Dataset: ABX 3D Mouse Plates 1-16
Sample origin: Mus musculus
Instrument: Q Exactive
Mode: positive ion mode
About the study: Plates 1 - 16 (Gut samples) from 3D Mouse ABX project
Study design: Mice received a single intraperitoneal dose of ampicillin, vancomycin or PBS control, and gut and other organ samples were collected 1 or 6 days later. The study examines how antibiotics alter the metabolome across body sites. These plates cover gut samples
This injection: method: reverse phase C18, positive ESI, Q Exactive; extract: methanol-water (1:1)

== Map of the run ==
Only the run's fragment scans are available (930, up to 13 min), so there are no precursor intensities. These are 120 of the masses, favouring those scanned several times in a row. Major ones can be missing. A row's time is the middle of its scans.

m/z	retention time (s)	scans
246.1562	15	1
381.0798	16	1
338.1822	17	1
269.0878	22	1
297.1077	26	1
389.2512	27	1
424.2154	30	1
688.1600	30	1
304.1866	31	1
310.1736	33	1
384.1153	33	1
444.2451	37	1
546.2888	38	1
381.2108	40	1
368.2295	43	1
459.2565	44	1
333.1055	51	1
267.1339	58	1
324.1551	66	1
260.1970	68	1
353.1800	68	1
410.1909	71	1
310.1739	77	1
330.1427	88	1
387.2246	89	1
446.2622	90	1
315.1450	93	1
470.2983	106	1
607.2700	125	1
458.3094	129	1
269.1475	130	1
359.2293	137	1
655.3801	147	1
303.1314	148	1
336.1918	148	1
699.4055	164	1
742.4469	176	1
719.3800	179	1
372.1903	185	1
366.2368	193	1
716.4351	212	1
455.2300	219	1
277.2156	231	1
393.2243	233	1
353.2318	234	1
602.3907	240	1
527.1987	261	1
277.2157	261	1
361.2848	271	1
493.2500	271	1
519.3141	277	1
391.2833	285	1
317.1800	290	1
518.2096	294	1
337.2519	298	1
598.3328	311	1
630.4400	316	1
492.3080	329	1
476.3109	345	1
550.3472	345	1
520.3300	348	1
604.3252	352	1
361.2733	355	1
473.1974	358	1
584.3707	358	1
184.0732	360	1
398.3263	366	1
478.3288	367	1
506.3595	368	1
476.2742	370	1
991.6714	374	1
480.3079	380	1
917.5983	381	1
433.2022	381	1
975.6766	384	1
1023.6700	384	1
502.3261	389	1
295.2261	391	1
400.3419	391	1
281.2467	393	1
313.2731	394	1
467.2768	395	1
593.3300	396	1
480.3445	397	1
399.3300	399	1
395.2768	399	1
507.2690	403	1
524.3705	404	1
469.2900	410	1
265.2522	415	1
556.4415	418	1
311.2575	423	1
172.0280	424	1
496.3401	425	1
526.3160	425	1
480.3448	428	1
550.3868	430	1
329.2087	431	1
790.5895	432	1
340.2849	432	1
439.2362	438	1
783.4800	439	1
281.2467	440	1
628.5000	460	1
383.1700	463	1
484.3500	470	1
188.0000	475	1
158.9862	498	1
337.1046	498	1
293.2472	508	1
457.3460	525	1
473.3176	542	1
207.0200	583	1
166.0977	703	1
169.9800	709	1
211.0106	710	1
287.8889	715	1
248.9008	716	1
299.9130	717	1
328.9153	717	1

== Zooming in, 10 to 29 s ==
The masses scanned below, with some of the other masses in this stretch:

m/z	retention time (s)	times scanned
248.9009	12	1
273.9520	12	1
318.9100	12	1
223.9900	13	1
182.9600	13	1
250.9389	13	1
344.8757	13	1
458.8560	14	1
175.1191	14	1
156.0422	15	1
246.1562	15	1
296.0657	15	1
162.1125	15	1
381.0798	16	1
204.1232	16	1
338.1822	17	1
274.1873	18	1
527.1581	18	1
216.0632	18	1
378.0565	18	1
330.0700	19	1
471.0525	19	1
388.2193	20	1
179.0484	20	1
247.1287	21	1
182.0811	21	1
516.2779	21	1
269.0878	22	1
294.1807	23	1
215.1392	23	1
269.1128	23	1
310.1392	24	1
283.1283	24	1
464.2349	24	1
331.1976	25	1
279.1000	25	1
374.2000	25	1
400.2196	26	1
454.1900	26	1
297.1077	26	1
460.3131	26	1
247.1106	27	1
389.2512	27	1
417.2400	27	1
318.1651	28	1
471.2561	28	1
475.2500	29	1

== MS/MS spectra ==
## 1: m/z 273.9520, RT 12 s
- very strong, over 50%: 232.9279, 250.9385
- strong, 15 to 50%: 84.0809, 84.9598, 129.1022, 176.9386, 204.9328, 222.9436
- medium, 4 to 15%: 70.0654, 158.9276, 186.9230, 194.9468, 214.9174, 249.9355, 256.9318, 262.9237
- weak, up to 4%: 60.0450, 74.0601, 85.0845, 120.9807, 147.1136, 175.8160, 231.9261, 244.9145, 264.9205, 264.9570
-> Reads as inorganic or metal-containing ion.

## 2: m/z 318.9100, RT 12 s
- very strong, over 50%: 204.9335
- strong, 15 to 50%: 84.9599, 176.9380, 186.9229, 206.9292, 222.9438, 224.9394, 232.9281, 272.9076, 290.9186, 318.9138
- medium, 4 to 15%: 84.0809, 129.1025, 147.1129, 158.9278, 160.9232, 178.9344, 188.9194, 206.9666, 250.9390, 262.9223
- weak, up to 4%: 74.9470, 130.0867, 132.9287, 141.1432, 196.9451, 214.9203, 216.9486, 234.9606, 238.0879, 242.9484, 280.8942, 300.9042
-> Reads as inorganic or metal-containing ion.

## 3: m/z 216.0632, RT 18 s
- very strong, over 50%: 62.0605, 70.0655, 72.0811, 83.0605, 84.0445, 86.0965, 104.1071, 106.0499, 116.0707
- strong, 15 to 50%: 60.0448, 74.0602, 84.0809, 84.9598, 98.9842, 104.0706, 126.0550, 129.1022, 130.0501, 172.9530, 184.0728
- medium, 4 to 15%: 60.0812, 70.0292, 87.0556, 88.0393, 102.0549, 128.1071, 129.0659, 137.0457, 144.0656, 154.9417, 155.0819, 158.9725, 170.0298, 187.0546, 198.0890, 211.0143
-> Likely glycerol-3-phosphoethanolamine, NCCOP(=O)(O)OCC(O)CO (C5H14NO6P, [M+H]+). Likely class: Glycerophospholipids. This ion alone may not settle the call.
Peaks:
- 60.0448 = C2H6NO+
- 60.0812 = C3H10N+
- 62.0605 = C2H8NO+
- 70.0292 = C3H4NO+
- 70.0655 = C4H8N+
- 72.0811 = C4H10N+
- 74.0602 = C3H8NO+
- 84.0445 = C4H6NO+
- 84.0809 = C5H10N+
- 86.0965 = C5H12N+
- 88.0393 = C3H6NO2+
- 98.9842 = H4O4P+
- 102.0549 = C4H8NO2+
- 104.0706 = C4H10NO2+
- 104.1071 = C5H14NO+
- 106.0499 = C3H8NO3+
- 116.0707 = C5H10NO2+
- 130.0501 = C5H8NO3+

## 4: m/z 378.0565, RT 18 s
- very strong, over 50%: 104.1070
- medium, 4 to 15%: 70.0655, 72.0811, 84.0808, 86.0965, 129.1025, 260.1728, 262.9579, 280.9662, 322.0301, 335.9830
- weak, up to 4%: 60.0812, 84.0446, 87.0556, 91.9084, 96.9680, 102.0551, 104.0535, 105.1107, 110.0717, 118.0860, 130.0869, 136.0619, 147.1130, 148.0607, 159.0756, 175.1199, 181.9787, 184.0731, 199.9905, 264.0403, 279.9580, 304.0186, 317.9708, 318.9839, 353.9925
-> Small ions: 129.1025 C6H13N2O+, 104.1070 C5H14NO+, 86.0965 C5H12N+, 84.0808 C5H10N+, 72.0811 C4H10N+, 70.0655 C4H8N+.

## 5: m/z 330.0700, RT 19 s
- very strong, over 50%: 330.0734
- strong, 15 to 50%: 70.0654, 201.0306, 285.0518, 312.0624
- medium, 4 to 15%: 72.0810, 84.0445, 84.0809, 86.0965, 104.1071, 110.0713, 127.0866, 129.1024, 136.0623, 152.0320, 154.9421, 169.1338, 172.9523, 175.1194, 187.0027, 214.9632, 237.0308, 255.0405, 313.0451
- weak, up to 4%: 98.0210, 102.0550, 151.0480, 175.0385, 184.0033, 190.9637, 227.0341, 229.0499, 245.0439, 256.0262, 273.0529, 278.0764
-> Losses from the precursor: NH3 to 313.0451. Small ions: 129.1024 C6H13N2O+, 127.0866 C6H11N2O+, 110.0713 C5H8N3+, 104.1071 C5H14NO+, 102.0550 C4H8NO2+, 86.0965 C5H12N+, 84.0809 C5H10N+, 84.0445 C4H6NO+, 72.0810 C4H10N+, 70.0654 C4H8N+.

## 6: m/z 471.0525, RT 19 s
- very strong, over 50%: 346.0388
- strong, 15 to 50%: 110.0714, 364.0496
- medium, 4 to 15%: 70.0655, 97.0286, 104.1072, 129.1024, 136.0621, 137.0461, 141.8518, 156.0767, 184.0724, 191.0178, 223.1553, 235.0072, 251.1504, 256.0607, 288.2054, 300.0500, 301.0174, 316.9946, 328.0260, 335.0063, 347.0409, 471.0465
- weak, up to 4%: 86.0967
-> Small ions: 156.0767 C6H10N3O2+, 137.0461 C5H5N4O+, 136.0621 C5H6N5+, 110.0714 C5H8N3+, 104.1072 C5H14NO+, 70.0655 C4H8N+.

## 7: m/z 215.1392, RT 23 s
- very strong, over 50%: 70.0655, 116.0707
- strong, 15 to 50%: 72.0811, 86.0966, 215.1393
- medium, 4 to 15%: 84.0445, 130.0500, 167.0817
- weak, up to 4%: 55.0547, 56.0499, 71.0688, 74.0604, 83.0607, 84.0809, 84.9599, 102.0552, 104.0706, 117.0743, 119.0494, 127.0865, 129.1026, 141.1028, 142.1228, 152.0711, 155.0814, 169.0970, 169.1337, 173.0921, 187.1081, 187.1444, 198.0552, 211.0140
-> [M+H]+ of C10H18N2O3; probably Valylproline, CC(C)C(N)C(=O)N1CCCC1C(=O)O or a near isomer. Likely class: Carboxylic acids and derivatives.
Peaks:
- 70.0655 = C4H8N+
- 72.0811 = C4H10N+
- 84.0445 = C4H6NO+
- 86.0966 = C5H12N+
- 116.0707 = C5H10NO2+ loss of C5H9NO
- 130.0500 = C5H8NO3+ loss of C5H11N
- 167.0817 = C8H11N2O2+
- 215.1393 = C10H19N2O3+ precursor

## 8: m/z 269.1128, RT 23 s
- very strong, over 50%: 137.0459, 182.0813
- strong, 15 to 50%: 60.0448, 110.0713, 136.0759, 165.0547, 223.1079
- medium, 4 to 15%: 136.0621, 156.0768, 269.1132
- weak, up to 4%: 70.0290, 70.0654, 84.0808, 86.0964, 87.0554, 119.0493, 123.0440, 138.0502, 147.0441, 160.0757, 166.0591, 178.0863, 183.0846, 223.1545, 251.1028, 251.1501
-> Tentatively Ser-Tyr, NC(CO)C(=O)NC(Cc1ccc(O)cc1)C(=O)O or a related isomer (C12H16N2O5, [M+H]+). Likely class: Carboxylic acids and derivatives.
Peaks:
- 60.0448 = C2H6NO+
- 136.0759 = C8H10NO+
- 165.0547 = C9H9O3+
- 182.0813 = C9H12NO3+ loss of C3H5NO2
- 223.1079 = C11H15N2O3+ loss of CH2O2
- 269.1132 = C12H17N2O5+ precursor

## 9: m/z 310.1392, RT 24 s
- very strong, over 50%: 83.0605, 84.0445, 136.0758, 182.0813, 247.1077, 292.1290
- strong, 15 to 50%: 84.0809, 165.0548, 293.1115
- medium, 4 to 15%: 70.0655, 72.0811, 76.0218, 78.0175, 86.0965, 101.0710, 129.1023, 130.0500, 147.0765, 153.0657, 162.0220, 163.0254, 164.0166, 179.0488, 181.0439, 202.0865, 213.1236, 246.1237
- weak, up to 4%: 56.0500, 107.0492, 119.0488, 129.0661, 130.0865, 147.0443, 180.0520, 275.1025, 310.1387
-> Tentatively Gln-Tyr, NC(=O)CCC(N)C(=O)NC(Cc1ccc(O)cc1)C(=O)O or a related isomer (C14H19N3O5, [M+H]+). Likely class: Carboxylic acids and derivatives.
Peaks:
- 70.0655 = C4H8N+
- 72.0811 = C4H10N+
- 83.0605 = C4H7N2+
- 84.0445 = C4H6NO+
- 84.0809 = C5H10N+
- 86.0965 = C5H12N+
- 101.0710 = C4H9N2O+
- 129.1023 = C6H13N2O+
- 130.0500 = C5H8NO3+
- 136.0758 = C8H10NO+
- 147.0765 = C5H11N2O3+
- 153.0657 = C7H9N2O2+
- 165.0548 = C9H9O3+
- 179.0488 = C13H7O+
- 182.0813 = C9H12NO3+
- 202.0865 = C12H12NO2+
- 213.1236 = C10H17N2O3+ loss of C4H3NO2
- 246.1237 = C13H16N3O2+ loss of CH2O2 + H2O
- 247.1077 = C13H15N2O3+ loss of CH5NO2
- 292.1290 = C14H18N3O4+ loss of H2O
- 310.1387 = C14H20N3O5+ precursor

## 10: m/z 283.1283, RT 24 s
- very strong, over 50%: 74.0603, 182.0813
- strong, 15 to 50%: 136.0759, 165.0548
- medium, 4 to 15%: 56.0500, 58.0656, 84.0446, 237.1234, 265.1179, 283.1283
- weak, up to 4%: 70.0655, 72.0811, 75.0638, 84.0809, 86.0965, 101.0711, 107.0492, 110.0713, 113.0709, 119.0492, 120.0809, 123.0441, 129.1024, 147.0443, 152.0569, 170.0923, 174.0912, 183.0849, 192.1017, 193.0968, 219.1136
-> [M+H]+ of C13H18N2O5; probably Thr-Tyr, CC(O)C(N)C(=O)NC(Cc1ccc(O)cc1)C(=O)O or a near isomer. Likely class: Carboxylic acids and derivatives.
Peaks:
- 56.0500 = C3H6N+
- 58.0656 = C3H8N+
- 74.0603 = C3H8NO+
- 84.0446 = C4H6NO+
- 136.0759 = C8H10NO+
- 165.0548 = C9H9O3+
- 182.0813 = C9H12NO3+
- 237.1234 = C12H17N2O3+ loss of CH2O2
- 265.1179 = C13H17N2O4+ loss of H2O
- 283.1283 = C13H19N2O5+ precursor

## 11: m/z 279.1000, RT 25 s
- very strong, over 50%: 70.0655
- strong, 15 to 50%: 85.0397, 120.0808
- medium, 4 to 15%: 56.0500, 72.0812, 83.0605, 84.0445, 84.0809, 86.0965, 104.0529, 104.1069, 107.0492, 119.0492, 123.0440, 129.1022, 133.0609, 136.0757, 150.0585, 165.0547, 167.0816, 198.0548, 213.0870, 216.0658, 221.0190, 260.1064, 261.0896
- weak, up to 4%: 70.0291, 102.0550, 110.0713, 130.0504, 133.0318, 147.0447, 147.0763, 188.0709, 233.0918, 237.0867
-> Tentatively gamma-Glutamylmethionine, CSCCC(NC(=O)CCC(N)C(=O)O)C(=O)O or a related isomer (C10H18N2O5S, [M+H]+). This scan alone may not settle the call.
Peaks:
- 56.0500 = C3H6N+
- 70.0655 = C4H8N+
- 72.0812 = C4H10N+
- 83.0605 = C4H7N2+
- 84.0445 = C4H6NO+
- 84.0809 = C5H10N+
- 85.0397 = C3H5N2O+
- 86.0965 = C5H12N+
- 104.0529 = C4H10NS+
- 104.1069 = C5H14NO+
- 107.0492 = C7H7O+
- 119.0492 = C8H7O+
- 120.0808 = C8H10N+
- 123.0440 = C7H7O2+
- 129.1022 = C6H13N2O+
- 133.0609 = C4H9N2O3+
- 136.0757 = C8H10NO+
- 150.0585 = C5H12NO2S+
- 165.0547 = C9H9O3+
- 167.0816 = C8H11N2O2+
- 213.0870 = C9H13N2O4+
- 261.0896 = C10H17N2O4S+ loss of H2O
Ranked candidates for C10H18N2O5S [M+H]+:
- gamma-Glutamylmethionine, CSCCC(NC(=O)CCC(N)C(=O)O)C(=O)O, p=42%
- other, p=58%

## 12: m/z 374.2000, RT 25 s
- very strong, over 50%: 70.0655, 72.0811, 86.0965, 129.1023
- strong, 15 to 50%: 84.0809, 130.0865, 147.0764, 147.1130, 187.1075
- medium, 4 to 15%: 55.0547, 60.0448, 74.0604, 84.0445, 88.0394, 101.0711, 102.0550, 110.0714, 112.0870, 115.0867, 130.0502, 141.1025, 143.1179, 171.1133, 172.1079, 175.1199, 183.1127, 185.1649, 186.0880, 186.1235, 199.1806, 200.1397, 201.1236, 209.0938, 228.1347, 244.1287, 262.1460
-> Small ions: 172.1079 C7H14N3O2+, 147.1130 C6H15N2O2+, 147.0764 C5H11N2O3+, 143.1179 C7H15N2O+, 141.1025 C7H13N2O+, 130.0865 C6H12NO2+, 130.0502 C5H8NO3+, 129.1023 C6H13N2O+, 112.0870 C5H10N3+, 110.0714 C5H8N3+, 102.0550 C4H8NO2+, 101.0711 C4H9N2O+, 86.0965 C5H12N+, 84.0809 C5H10N+, 84.0445 C4H6NO+, 72.0811 C4H10N+, 70.0655 C4H8N+, 60.0448 C2H6NO+, 55.0547 C4H7+.

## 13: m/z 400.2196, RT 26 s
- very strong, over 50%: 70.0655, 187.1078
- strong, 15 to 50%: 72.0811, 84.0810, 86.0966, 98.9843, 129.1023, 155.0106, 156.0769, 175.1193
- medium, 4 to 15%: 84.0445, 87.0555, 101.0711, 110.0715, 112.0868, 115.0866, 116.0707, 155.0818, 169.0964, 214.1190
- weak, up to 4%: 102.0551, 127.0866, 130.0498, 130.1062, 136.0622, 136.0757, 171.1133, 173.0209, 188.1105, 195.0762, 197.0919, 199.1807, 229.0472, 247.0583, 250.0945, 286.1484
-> Likely formula C17H29N5O6 ([M+H]+, ion C17H30N5O6+).
Peaks:
- 70.0655 = C4H8N+
- 72.0811 = C4H10N+
- 84.0445 = C4H6NO+
- 84.0810 = C5H10N+
- 86.0966 = C5H12N+
- 87.0555 = C3H7N2O+
- 101.0711 = C4H9N2O+
- 110.0715 = C5H8N3+
- 112.0868 = C5H10N3+
- 115.0866 = C5H11N2O+
- 116.0707 = C5H10NO2+
- 129.1023 = C6H13N2O+
- 155.0818 = C7H11N2O2+
- 156.0769 = C6H10N3O2+
- 169.0964 = C8H13N2O2+
- 175.1193 = C6H15N4O2+
- 187.1078 = C8H15N2O3+
- 214.1190 = C9H16N3O3+
Ranked candidates for C17H29N5O6 [M+H]+:
- CC(NC(=O)C1CCCN1C(=O)C(CC(N)=O)NC(=O)C(N)C(C)C)C(=O)O (in silico), p=15%
- other, p=85%

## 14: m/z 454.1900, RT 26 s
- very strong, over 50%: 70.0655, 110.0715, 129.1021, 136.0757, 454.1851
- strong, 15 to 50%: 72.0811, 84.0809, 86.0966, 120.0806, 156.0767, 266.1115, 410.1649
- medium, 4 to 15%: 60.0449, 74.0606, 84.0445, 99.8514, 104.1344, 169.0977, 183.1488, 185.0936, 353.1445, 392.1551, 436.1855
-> Small ions: 156.0767 C6H10N3O2+, 136.0757 C8H10NO+, 120.0806 C8H10N+, 110.0715 C5H8N3+, 86.0966 C5H12N+, 84.0809 C5H10N+, 84.0445 C4H6NO+, 74.0606 C3H8NO+, 72.0811 C4H10N+, 70.0655 C4H8N+, 60.0449 C2H6NO+. Tentative formulas, best first: C23H28N5O3S+, score 0.20.

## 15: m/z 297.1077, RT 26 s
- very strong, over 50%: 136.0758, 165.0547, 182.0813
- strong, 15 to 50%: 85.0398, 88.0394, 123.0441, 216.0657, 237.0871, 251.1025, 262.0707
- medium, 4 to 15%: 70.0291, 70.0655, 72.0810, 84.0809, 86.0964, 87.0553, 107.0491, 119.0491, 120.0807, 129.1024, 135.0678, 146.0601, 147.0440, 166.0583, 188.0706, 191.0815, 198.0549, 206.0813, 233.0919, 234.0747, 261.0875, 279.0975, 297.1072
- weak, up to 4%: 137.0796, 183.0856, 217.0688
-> [M+H]+ of C13H16N2O6; probably Aspartyltyrosine, NC(CC(=O)O)C(=O)NC(Cc1ccc(O)cc1)C(=O)O or a near isomer. Likely class: Carboxylic acids and derivatives.
Peaks:
- 70.0291 = C3H4NO+
- 70.0655 = C4H8N+
- 72.0810 = C4H10N+
- 84.0809 = C5H10N+
- 85.0398 = C3H5N2O+
- 86.0964 = C5H12N+
- 87.0553 = C3H7N2O+
- 88.0394 = C3H6NO2+
- 107.0491 = C7H7O+
- 119.0491 = C8H7O+
- 120.0807 = C8H10N+
- 123.0441 = C7H7O2+
- 129.1024 = C6H13N2O+
- 136.0758 = C8H10NO+
- 146.0601 = C9H8NO+
- 147.0440 = C9H7O2+
- 165.0547 = C9H9O3+
- 182.0813 = C9H12NO3+
- 188.0706 = C11H10NO2+
- 191.0815 = C10H11N2O2+
- 198.0549 = C12H8NO2+
- 206.0813 = C11H12NO3+ loss of C2H5NO3
- 216.0657 = C12H10NO3+
- 233.0919 = C12H13N2O3+ loss of CH2O2 + H2O
- 237.0871 = C11H13N2O4+ loss of C2H4O2
- 251.1025 = C12H15N2O4+ loss of CH2O2
- 261.0875 = C13H13N2O4+ loss of 2 H2O
- 262.0707 = C13H12NO5+ loss of H2O + NH3
- 279.0975 = C13H15N2O5+ loss of H2O
- 297.1072 = C13H17N2O6+ precursor

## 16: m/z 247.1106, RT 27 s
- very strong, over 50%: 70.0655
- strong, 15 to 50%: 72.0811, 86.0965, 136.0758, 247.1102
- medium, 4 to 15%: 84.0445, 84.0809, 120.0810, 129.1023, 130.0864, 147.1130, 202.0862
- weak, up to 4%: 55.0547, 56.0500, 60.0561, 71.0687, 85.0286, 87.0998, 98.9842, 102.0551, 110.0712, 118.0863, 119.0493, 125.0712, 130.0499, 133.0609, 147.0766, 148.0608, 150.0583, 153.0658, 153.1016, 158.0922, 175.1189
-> [M+H]+ of C10H18N2O3S; probably Prolyl-Methionine, CSCCC(NC(=O)C1CCCN1)C(=O)O or a near isomer. Likely class: Carboxylic acids and derivatives.
Peaks:
- 70.0655 = C4H8N+
- 72.0811 = C4H10N+
- 84.0445 = C4H6NO+
- 84.0809 = C5H10N+
- 86.0965 = C5H12N+
- 120.0810 = C8H10N+
- 129.1023 = C6H13N2O+
- 130.0864 = C6H12NO2+
- 136.0758 = C8H10NO+
- 147.1130 = C6H15N2O2+ loss of C4H4OS
- 247.1102 = C10H19N2O3S+ precursor

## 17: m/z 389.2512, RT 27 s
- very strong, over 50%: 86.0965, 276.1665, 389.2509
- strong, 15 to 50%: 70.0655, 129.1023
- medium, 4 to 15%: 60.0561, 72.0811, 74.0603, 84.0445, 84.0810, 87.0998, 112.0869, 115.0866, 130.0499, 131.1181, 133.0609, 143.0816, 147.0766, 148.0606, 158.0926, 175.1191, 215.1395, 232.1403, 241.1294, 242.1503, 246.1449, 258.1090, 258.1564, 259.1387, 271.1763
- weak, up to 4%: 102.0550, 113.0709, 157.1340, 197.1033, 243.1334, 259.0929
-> Tentative composition C16H33N6O5+.
Peaks:
- 70.0655 = C4H8N+
- 72.0811 = C4H10N+
- 74.0603 = C3H8NO+
- 84.0445 = C4H6NO+
- 84.0810 = C5H10N+
- 86.0965 = C5H12N+
- 112.0869 = C5H10N3+
- 115.0866 = C5H11N2O+
- 129.1023 = C6H13N2O+
- 130.0499 = C5H8NO3+
- 131.1181 = C6H15N2O+
- 133.0609 = C4H9N2O3+
- 143.0816 = C6H11N2O2+
- 147.0766 = C5H11N2O3+
- 148.0606 = C5H10NO4+
- 158.0926 = C6H12N3O2+
- 175.1191 = C6H15N4O2+
- 215.1395 = C10H19N2O3+
- 232.1403 = C8H18N5O3+
- 241.1294 = C10H17N4O3+
- 242.1503 = C11H20N3O3+
- 246.1449 = C10H20N3O4+
- 258.1090 = C10H16N3O5+
- 258.1564 = C10H20N5O3+
- 271.1763 = C12H23N4O3+
- 276.1665 = C10H22N5O4+
- 389.2509 = C16H33N6O5+ precursor

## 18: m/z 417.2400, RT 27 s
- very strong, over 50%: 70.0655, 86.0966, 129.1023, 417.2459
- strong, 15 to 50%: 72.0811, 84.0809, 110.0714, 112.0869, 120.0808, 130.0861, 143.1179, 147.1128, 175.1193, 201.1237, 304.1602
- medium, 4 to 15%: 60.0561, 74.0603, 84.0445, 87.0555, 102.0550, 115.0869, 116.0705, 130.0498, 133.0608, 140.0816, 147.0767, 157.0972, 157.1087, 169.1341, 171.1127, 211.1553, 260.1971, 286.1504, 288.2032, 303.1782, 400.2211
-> Small ions: 169.1341 C9H17N2O+, 157.0972 C7H13N2O2+, 147.1128 C6H15N2O2+, 147.0767 C5H11N2O3+, 143.1179 C7H15N2O+, 140.0816 C6H10N3O+, 130.0498 C5H8NO3+, 129.1023 C6H13N2O+, 120.0808 C8H10N+, 116.0705 C5H10NO2+, 115.0869 C5H11N2O+, 112.0869 C5H10N3+, 110.0714 C5H8N3+, 102.0550 C4H8NO2+, 86.0966 C5H12N+, 84.0809 C5H10N+, 84.0445 C4H6NO+, 74.0603 C3H8NO+, 72.0811 C4H10N+, 70.0655 C4H8N+.

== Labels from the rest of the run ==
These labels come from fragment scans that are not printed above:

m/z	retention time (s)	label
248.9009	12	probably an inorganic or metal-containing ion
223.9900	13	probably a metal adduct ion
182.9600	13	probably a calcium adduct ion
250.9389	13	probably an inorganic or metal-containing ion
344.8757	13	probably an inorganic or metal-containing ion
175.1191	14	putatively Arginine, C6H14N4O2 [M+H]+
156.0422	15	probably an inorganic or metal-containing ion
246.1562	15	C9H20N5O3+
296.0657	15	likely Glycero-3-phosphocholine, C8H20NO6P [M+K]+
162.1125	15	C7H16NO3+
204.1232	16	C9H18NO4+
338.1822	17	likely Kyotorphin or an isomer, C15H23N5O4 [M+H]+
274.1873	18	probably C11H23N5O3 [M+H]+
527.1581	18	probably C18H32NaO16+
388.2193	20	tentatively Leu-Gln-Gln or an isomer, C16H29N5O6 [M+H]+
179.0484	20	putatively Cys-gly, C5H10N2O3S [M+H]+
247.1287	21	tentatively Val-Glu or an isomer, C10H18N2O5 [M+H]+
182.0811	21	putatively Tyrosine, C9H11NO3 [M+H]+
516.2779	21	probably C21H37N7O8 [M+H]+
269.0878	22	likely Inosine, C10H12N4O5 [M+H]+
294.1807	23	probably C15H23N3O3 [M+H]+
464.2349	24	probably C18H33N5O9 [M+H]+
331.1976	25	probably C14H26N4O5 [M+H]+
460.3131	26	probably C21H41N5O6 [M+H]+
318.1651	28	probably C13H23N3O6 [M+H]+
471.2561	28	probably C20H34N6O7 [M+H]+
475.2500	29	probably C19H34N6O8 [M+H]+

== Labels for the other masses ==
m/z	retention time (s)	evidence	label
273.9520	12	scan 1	probably an inorganic or metal-containing ion
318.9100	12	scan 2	probably an inorganic or metal-containing ion
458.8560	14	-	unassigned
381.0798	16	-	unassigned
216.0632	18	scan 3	likely glycerol-3-phosphoethanolamine, C5H14NO6P [M+H]+
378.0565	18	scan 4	unassigned
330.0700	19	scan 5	unassigned
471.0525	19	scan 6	unassigned
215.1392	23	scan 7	likely Valylproline or an isomer, C10H18N2O3 [M+H]+
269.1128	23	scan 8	tentatively Ser-Tyr or an isomer, C12H16N2O5 [M+H]+
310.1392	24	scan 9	tentatively Gln-Tyr or an isomer, C14H19N3O5 [M+H]+
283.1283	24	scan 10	likely Thr-Tyr or an isomer, C13H18N2O5 [M+H]+
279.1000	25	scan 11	tentatively gamma-Glutamylmethionine or an isomer, C10H18N2O5S [M+H]+
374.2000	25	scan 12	unassigned
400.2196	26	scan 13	probably C17H29N5O6 [M+H]+
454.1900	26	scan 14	unassigned
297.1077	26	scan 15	likely Aspartyltyrosine or an isomer, C13H16N2O6 [M+H]+
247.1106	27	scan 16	likely Prolyl-Methionine or an isomer, C10H18N2O3S [M+H]+
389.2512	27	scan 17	tentatively C16H33N6O5+
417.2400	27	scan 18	unassigned